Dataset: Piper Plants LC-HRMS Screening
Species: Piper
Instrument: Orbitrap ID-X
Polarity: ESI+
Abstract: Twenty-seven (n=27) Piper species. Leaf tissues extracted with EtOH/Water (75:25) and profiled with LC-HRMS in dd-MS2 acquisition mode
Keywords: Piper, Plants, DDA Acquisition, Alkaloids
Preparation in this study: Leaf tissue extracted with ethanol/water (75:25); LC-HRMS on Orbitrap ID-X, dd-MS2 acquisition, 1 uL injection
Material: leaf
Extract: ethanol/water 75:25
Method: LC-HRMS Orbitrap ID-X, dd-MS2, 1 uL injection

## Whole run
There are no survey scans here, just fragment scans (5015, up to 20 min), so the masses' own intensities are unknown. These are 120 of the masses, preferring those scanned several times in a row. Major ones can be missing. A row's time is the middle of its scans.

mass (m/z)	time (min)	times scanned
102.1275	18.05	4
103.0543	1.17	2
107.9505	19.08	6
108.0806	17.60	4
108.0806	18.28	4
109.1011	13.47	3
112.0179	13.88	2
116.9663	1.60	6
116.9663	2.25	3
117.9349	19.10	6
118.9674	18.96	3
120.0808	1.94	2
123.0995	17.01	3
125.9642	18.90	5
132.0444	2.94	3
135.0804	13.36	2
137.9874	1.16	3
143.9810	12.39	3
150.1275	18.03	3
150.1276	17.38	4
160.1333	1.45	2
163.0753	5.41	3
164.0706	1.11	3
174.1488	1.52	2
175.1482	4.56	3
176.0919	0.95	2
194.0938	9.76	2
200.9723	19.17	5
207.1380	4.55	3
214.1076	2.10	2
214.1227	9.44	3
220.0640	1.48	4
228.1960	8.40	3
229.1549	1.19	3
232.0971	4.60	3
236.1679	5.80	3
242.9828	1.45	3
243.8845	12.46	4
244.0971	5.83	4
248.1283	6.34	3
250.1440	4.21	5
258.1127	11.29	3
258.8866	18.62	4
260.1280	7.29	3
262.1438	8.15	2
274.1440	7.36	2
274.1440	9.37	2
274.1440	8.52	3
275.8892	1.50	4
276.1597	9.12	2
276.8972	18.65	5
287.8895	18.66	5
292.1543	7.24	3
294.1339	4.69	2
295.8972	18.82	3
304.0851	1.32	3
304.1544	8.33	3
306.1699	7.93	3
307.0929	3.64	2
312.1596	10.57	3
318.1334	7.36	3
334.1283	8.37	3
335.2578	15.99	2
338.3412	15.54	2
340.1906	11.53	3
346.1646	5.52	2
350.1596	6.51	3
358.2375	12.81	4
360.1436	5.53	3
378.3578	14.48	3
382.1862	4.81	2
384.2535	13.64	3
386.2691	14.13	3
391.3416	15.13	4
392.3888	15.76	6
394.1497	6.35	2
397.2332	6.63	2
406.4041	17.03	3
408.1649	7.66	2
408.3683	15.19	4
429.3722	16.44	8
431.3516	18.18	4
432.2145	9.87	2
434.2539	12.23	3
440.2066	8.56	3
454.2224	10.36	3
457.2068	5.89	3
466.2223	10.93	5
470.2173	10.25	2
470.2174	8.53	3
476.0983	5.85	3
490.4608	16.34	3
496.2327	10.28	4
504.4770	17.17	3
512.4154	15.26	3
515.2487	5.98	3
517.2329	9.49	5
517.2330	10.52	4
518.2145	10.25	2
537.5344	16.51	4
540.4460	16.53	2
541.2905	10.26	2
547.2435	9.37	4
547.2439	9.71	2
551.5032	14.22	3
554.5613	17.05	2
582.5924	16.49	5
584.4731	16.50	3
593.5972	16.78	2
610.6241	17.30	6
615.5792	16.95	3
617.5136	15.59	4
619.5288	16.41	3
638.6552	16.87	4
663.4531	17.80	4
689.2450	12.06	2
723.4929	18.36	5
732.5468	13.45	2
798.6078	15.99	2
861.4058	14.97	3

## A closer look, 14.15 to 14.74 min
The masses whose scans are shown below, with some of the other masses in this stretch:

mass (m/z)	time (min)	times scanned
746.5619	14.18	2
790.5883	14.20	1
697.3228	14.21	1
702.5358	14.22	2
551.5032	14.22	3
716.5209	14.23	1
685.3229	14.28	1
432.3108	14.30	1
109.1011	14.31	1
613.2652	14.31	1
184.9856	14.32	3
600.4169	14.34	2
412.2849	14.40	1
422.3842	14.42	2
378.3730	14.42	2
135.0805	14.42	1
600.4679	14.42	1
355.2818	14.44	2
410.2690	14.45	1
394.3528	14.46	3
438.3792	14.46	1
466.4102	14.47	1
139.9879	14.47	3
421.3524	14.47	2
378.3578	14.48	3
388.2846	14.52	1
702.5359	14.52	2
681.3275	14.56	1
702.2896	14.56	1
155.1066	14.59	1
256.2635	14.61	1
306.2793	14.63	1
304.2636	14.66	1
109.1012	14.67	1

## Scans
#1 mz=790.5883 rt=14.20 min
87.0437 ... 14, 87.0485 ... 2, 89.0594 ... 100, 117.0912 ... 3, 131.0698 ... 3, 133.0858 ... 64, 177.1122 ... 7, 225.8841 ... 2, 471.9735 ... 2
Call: Ion formula probably C39H84NO14+.
Ranked candidates for C39H80O14 [M+NH4]+:
  CCCCCCCCCCCCCOCCOCCOCCOCCOCCOCCOCCOCCOCCOCCOCCOCCOCCO (0.47)
  not listed (0.53)
Fragment ions:
  87.0437 C4H7O2+
  89.0594 C4H9O2+
  133.0858 C6H13O3+
  177.1122 C8H17O4+

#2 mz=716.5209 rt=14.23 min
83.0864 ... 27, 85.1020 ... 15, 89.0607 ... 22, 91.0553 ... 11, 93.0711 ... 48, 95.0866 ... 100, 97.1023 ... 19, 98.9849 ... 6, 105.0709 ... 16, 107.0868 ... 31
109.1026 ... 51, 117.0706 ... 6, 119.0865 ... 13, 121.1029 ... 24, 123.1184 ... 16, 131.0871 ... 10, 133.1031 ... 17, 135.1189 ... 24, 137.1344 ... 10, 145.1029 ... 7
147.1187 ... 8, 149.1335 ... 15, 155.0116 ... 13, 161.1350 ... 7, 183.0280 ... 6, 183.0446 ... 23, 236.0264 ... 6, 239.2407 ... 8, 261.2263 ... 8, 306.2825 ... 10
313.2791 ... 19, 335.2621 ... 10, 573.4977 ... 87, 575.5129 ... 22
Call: Ion formula probably C39H75NO8P+.

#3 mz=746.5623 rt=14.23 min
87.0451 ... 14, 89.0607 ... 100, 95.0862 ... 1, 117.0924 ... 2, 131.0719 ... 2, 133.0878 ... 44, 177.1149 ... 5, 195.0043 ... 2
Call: Ion formula probably C37H80NO13+. The call may need more than this one scan.

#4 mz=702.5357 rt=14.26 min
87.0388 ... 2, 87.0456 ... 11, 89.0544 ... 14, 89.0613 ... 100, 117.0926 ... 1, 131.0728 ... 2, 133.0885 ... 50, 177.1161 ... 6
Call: Ion formula probably C35H76NO12+. Some main peaks are unassigned, so the spectrum may be mixed.

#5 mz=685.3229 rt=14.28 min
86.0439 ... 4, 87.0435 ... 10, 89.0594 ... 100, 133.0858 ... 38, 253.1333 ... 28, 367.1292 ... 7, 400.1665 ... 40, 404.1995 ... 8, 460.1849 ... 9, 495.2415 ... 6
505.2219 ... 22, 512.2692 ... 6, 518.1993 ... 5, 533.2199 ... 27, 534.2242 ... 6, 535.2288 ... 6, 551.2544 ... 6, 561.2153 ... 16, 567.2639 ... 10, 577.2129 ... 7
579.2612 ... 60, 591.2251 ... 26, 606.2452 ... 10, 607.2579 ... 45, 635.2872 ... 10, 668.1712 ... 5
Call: Low-mass fragments fit 133.0858 C6H13O3+, 89.0594 C4H9O2+, 87.0435 C4H7O2+. Possible markers: 133.0858 (polyethylene glycol unit), 89.0594 (polyethylene glycol unit).

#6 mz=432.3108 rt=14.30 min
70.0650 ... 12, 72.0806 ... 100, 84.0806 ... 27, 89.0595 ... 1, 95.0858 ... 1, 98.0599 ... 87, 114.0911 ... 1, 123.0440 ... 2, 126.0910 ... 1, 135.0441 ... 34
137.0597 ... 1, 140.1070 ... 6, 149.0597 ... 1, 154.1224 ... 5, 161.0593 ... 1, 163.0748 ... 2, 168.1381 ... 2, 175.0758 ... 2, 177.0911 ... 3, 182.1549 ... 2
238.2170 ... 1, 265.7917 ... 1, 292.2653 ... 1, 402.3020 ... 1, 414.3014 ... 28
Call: The ion is C26H42NO4+. Likely class: Benzodioxoles.
Fragment ions:
  70.0650 C4H8N+
  72.0806 C4H10N+
  84.0806 C5H10N+
  98.0599 C5H8NO+
  135.0441 C8H7O2+
  140.1070 C8H14NO+
  154.1224 C9H16NO+

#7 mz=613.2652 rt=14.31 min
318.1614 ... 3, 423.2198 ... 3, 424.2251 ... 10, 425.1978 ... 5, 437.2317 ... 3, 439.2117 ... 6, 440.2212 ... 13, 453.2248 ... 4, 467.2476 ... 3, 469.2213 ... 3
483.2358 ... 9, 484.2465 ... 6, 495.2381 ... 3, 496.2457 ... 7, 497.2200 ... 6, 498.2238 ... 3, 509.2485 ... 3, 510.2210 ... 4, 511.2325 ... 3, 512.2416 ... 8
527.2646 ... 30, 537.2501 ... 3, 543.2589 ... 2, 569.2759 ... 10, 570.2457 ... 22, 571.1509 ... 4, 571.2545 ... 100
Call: Precursor loses C2H2O to 571.2545, CO2 to 569.2759, C3H2O3 to 527.2646.

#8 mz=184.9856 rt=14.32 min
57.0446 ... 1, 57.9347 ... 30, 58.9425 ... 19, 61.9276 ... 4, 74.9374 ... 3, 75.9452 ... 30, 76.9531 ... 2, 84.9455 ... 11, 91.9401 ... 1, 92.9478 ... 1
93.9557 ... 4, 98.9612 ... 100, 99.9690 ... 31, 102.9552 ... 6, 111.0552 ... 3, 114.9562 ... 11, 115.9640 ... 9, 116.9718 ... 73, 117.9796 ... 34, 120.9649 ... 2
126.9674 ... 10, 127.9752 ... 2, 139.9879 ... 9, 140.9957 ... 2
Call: Reads as inorganic or metal-containing ion.

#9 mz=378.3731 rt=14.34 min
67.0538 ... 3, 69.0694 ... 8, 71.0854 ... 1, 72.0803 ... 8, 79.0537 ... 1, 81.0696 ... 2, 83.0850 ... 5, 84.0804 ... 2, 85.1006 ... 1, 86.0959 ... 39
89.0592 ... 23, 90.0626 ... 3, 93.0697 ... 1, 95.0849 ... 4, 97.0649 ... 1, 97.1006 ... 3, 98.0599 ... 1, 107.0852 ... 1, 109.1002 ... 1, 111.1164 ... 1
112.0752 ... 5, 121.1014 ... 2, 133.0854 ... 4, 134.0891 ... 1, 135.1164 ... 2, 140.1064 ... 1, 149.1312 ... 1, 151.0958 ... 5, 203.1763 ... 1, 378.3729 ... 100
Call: Probably FA 20:1 amide of piperidine, C25H47NO, as [M+H]+.
Fragment ions:
  67.0538 C5H7+
  69.0694 C5H9+
  72.0803 C4H10N+
  81.0696 C6H9+
  83.0850 C6H11+
  86.0959 C5H12N+
  95.0849 C7H11+
  97.1006 C7H13+
  112.0752 C6H10NO+
  121.1014 C9H13+
  135.1164 C10H15+
  378.3729 C25H48NO+ (precursor)

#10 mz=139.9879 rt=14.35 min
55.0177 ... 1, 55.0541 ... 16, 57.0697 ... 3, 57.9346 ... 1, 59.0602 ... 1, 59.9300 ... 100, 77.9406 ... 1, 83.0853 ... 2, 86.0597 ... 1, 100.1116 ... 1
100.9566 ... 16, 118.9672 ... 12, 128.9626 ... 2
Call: Reads as inorganic or metal-containing ion. This scan alone may not settle the call.

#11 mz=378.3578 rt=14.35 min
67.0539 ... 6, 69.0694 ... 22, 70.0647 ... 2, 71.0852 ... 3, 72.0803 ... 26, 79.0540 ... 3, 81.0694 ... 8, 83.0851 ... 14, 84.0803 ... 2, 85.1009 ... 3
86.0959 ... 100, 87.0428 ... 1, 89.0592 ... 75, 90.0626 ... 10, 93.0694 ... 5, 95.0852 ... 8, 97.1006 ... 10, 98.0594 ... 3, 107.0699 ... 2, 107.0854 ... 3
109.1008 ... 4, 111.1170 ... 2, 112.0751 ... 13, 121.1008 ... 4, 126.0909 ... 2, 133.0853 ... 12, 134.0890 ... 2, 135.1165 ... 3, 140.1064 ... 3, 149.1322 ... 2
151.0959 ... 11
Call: The ion is C21H48NO4+. Likely class: Organooxygen compounds. This scan alone may not settle the call.
Fragment ions:
  67.0539 C5H7+
  69.0694 C5H9+
  81.0694 C6H9+
  83.0851 C6H11+
  93.0694 C7H9+
  95.0852 C7H11+
  97.1006 C7H13+
  151.0959 C6H15O4+

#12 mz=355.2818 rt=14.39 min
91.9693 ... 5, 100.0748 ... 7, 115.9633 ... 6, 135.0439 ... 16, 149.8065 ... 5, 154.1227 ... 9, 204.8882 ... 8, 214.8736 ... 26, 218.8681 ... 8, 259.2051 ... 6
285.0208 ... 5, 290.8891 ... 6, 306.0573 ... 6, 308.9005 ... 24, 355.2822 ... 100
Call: Ion formula probably C19H40NaO4+. This ion alone may not settle the call.

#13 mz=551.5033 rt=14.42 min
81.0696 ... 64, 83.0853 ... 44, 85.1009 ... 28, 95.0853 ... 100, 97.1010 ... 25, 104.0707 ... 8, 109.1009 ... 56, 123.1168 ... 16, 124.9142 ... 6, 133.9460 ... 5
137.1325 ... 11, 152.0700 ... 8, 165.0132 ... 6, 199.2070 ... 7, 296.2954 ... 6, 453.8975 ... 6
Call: Ion formula probably C35H67O4+. Likely class: Glycerolipids.
Fragment ions:
  81.0696 C6H9+
  83.0853 C6H11+
  85.1009 C6H13+
  95.0853 C7H11+
  97.1010 C7H13+
  109.1009 C8H13+
  123.1168 C9H15+
  137.1325 C10H17+

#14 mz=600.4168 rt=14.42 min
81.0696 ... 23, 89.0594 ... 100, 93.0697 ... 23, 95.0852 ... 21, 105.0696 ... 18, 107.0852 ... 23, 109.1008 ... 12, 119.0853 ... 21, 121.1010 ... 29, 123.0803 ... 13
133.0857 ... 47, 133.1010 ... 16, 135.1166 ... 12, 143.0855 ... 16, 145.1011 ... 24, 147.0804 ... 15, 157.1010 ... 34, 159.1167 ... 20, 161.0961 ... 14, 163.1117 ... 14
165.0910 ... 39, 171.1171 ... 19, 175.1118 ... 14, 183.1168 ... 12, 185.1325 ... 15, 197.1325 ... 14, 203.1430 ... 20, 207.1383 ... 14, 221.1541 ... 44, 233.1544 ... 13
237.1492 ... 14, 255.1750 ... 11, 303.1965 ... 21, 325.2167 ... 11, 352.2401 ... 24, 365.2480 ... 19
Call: Low-mass fragments fit 171.1171 C13H15+, 165.0910 C10H13O2+, 163.1117 C11H15O+, 159.1167 C12H15+, 157.1010 C12H13+, 145.1011 C11H13+, 143.0855 C11H11+, 135.1166 C10H15+, 133.1010 C10H13+, 133.0857 C6H13O3+, 123.0803 C8H11O+, 121.1010 C9H13+, 119.0853 C9H11+, 109.1008 C8H13+, 107.0852 C8H11+, 105.0696 C8H9+, 95.0852 C7H11+, 93.0697 C7H9+, 89.0594 C4H9O2+, 81.0696 C6H9+. Possible markers: 133.0857 (polyethylene glycol unit), 89.0594 (polyethylene glycol unit).

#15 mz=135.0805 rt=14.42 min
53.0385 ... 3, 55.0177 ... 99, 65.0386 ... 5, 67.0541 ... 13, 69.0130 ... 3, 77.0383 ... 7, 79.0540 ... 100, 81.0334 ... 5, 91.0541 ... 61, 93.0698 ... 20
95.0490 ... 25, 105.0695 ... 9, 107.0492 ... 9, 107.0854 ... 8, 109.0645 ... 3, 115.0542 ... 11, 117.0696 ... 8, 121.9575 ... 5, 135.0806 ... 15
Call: The ion is C9H11O+.
Fragment ions:
  55.0177 C3H3O+ (loss of C6H8)
  65.0386 C5H5+ (loss of C4H6O)
  67.0541 C5H7+ (loss of C4H4O)
  77.0383 C6H5+ (loss of C3H6O)
  79.0540 C6H7+ (loss of C3H4O)
  81.0334 C5H5O+ (loss of C4H6)
  91.0541 C7H7+ (loss of C2H4O)
  93.0698 C7H9+ (loss of C2H2O)
  95.0490 C6H7O+ (loss of C3H4)
  105.0695 C8H9+ (loss of CH2O)
  107.0492 C7H7O+ (loss of C2H4)
  107.0854 C8H11+ (loss of CO)
  117.0696 C9H9+ (loss of H2O)
  135.0806 C9H11O+ (precursor)

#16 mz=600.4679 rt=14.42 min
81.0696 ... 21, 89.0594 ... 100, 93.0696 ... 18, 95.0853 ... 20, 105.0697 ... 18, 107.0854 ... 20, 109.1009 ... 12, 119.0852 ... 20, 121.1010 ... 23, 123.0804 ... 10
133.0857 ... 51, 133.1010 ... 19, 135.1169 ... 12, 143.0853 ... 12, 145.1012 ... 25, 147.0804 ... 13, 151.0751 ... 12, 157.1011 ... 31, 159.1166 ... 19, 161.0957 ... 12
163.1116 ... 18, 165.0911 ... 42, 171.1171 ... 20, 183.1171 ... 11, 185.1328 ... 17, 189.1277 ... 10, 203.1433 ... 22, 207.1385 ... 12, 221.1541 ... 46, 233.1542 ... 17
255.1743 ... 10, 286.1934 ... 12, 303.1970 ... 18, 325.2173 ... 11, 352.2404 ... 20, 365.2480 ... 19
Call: Likely Polidocanol, CCCCCCCCCCCCOCCOCCOCCOCCOCCOCCOCCOCCOCCO or a close isomer (C30H62O10, [M+NH4]+). This scan alone may not settle the call.
Ranked candidates for C30H62O10 [M+NH4]+:
  Polidocanol, CCCCCCCCCCCCOCCOCCOCCOCCOCCOCCOCCOCCOCCO (0.43)
  not listed (0.57)
Fragment ions:
  81.0696 C6H9+
  89.0594 C4H9O2+
  93.0696 C7H9+
  95.0853 C7H11+
  105.0697 C8H9+
  107.0854 C8H11+
  109.1009 C8H13+
  119.0852 C9H11+
  121.1010 C9H13+
  123.0804 C8H11O+
  133.0857 C6H13O3+
  133.1010 C10H13+
  135.1169 C10H15+
  143.0853 C11H11+
  145.1012 C11H13+
  147.0804 C10H11O+
  151.0751 C9H11O2+
  157.1011 C12H13+
  159.1166 C12H15+
  161.0957 C11H13O+
  163.1116 C11H15O+
  165.0911 C10H13O2+
  171.1171 C13H15+
  183.1171 C14H15+
  185.1328 C14H17+
  189.1277 C13H17O+
  203.1433 C14H19O+
  207.1385 C13H19O2+
  221.1541 C14H21O2+
  233.1542 C15H21O2+
  255.1743 C18H23O+

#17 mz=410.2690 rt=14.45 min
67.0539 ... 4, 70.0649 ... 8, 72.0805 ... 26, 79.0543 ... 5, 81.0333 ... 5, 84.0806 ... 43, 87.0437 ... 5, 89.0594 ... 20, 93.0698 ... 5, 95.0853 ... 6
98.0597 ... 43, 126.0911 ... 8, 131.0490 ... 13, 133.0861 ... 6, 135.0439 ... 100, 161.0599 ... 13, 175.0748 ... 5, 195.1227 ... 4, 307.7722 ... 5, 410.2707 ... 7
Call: Ion C26H36NO3+, likely [M+H]+ of C26H35NO3; structure open. Likely class: Benzodioxoles.
Ranked candidates for C26H35NO3 [M+H]+:
  O=C(C=CC=CCCCCCCCCC=Cc1ccc2c(c1)OCO2)N1CCCC1 (in silico) (0.21)
  not listed (0.79)
Fragment ions:
  70.0649 C4H8N+
  72.0805 C4H10N+
  79.0543 C6H7+
  81.0333 C5H5O+
  84.0806 C5H10N+
  87.0437 C4H7O2+
  93.0698 C7H9+
  95.0853 C7H11+
  98.0597 C5H8NO+
  126.0911 C7H12NO+
  131.0490 C9H7O+
  135.0439 C8H7O2+
  161.0599 C10H9O2+
  175.0748 C11H11O2+
  410.2707 C26H36NO3+ (precursor)

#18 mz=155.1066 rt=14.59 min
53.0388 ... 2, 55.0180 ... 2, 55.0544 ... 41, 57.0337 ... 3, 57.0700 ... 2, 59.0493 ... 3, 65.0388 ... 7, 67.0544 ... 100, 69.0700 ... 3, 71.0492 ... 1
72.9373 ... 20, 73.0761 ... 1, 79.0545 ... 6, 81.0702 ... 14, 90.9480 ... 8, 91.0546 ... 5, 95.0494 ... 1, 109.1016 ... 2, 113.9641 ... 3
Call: The ion is C9H15O2+.
Fragment ions:
  55.0544 C4H7+
  65.0388 C5H5+ (loss of C4H10O2)
  67.0544 C5H7+ (loss of C4H8O2)
  79.0545 C6H7+ (loss of C3H8O2)
  81.0702 C6H9+ (loss of C3H6O2)
  91.0546 C7H7+

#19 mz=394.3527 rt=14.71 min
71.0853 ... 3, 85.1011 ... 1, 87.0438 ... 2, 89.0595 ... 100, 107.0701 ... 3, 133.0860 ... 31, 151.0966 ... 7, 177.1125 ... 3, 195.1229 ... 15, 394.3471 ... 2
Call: Ion C21H48NO5+, likely [M+NH4]+ of C21H44O5; structure open. Likely class: Organooxygen compounds.
Ranked candidates for C21H44O5 [M+NH4]+:
  2-[2-[2-(2-tridecoxyethoxy)ethoxy]ethoxy]ethanol, CCCCCCCCCCCCCOCCOCCOCCOCCO (0.13)
  2-[2-[2-(2-tridecan-7-yloxyethoxy)ethoxy]ethoxy]ethanol, CCCCCCC(CCCCCC)OCCOCCOCCOCCO (0.06)
  CCCCCCCCCCCC(C)OCCOCCOCCOCCO (in silico) (0.04)
  not listed (0.77)
Fragment ions:
  151.0966 C6H15O4+
  195.1229 C8H19O5+

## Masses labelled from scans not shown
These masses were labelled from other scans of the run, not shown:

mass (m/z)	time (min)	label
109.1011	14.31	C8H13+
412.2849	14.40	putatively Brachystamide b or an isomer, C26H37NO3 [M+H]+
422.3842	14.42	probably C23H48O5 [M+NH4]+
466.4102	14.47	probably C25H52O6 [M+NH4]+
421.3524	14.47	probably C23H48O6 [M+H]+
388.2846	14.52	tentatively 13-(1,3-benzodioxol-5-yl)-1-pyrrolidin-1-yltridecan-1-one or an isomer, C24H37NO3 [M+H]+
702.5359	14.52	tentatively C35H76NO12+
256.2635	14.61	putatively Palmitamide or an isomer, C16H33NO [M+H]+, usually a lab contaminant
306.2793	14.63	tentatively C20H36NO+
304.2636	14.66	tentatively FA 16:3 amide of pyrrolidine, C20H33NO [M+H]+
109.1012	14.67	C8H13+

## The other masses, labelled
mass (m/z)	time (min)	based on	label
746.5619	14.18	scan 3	tentatively C37H80NO13+
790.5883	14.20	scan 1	tentatively C39H84NO14+
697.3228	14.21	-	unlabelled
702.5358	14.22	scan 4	tentatively C35H76NO12+ (the spectrum may be mixed)
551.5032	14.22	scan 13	tentatively C35H67O4+
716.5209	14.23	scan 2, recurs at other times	tentatively C39H75NO8P+ (perhaps background, or a peak's tail)
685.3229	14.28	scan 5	unlabelled
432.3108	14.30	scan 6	C26H42NO4+
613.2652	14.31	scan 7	unlabelled
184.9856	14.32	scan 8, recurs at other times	probably an inorganic or metal-containing ion (perhaps background, or a peak's tail)
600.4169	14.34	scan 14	unlabelled
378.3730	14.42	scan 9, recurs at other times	likely FA 20:1 amide of piperidine, C25H47NO [M+H]+ (perhaps background, or a peak's tail)
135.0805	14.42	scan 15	C9H11O+
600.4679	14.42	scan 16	likely Polidocanol or an isomer, C30H62O10 [M+NH4]+, usually a lab contaminant
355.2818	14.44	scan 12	tentatively C19H40NaO4+
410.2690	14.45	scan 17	probably C26H35NO3 [M+H]+
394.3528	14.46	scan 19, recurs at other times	probably C21H44O5 [M+NH4]+ (perhaps background, or a peak's tail)
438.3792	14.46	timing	probably [M+NH4]+ of the molecule that gives 421.3524 (C23H48O6)
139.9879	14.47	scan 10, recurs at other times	probably an inorganic or metal-containing ion (perhaps background, or a peak's tail)
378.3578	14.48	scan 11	probably C21H48NO4+
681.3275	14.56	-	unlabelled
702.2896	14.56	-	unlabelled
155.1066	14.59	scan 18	C9H15O2+

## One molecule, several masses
- At 14.47 min, 2 masses probably come from one molecule, C23H48O6: 421.3524 [M+H]+ and 438.3792 [M+NH4]+.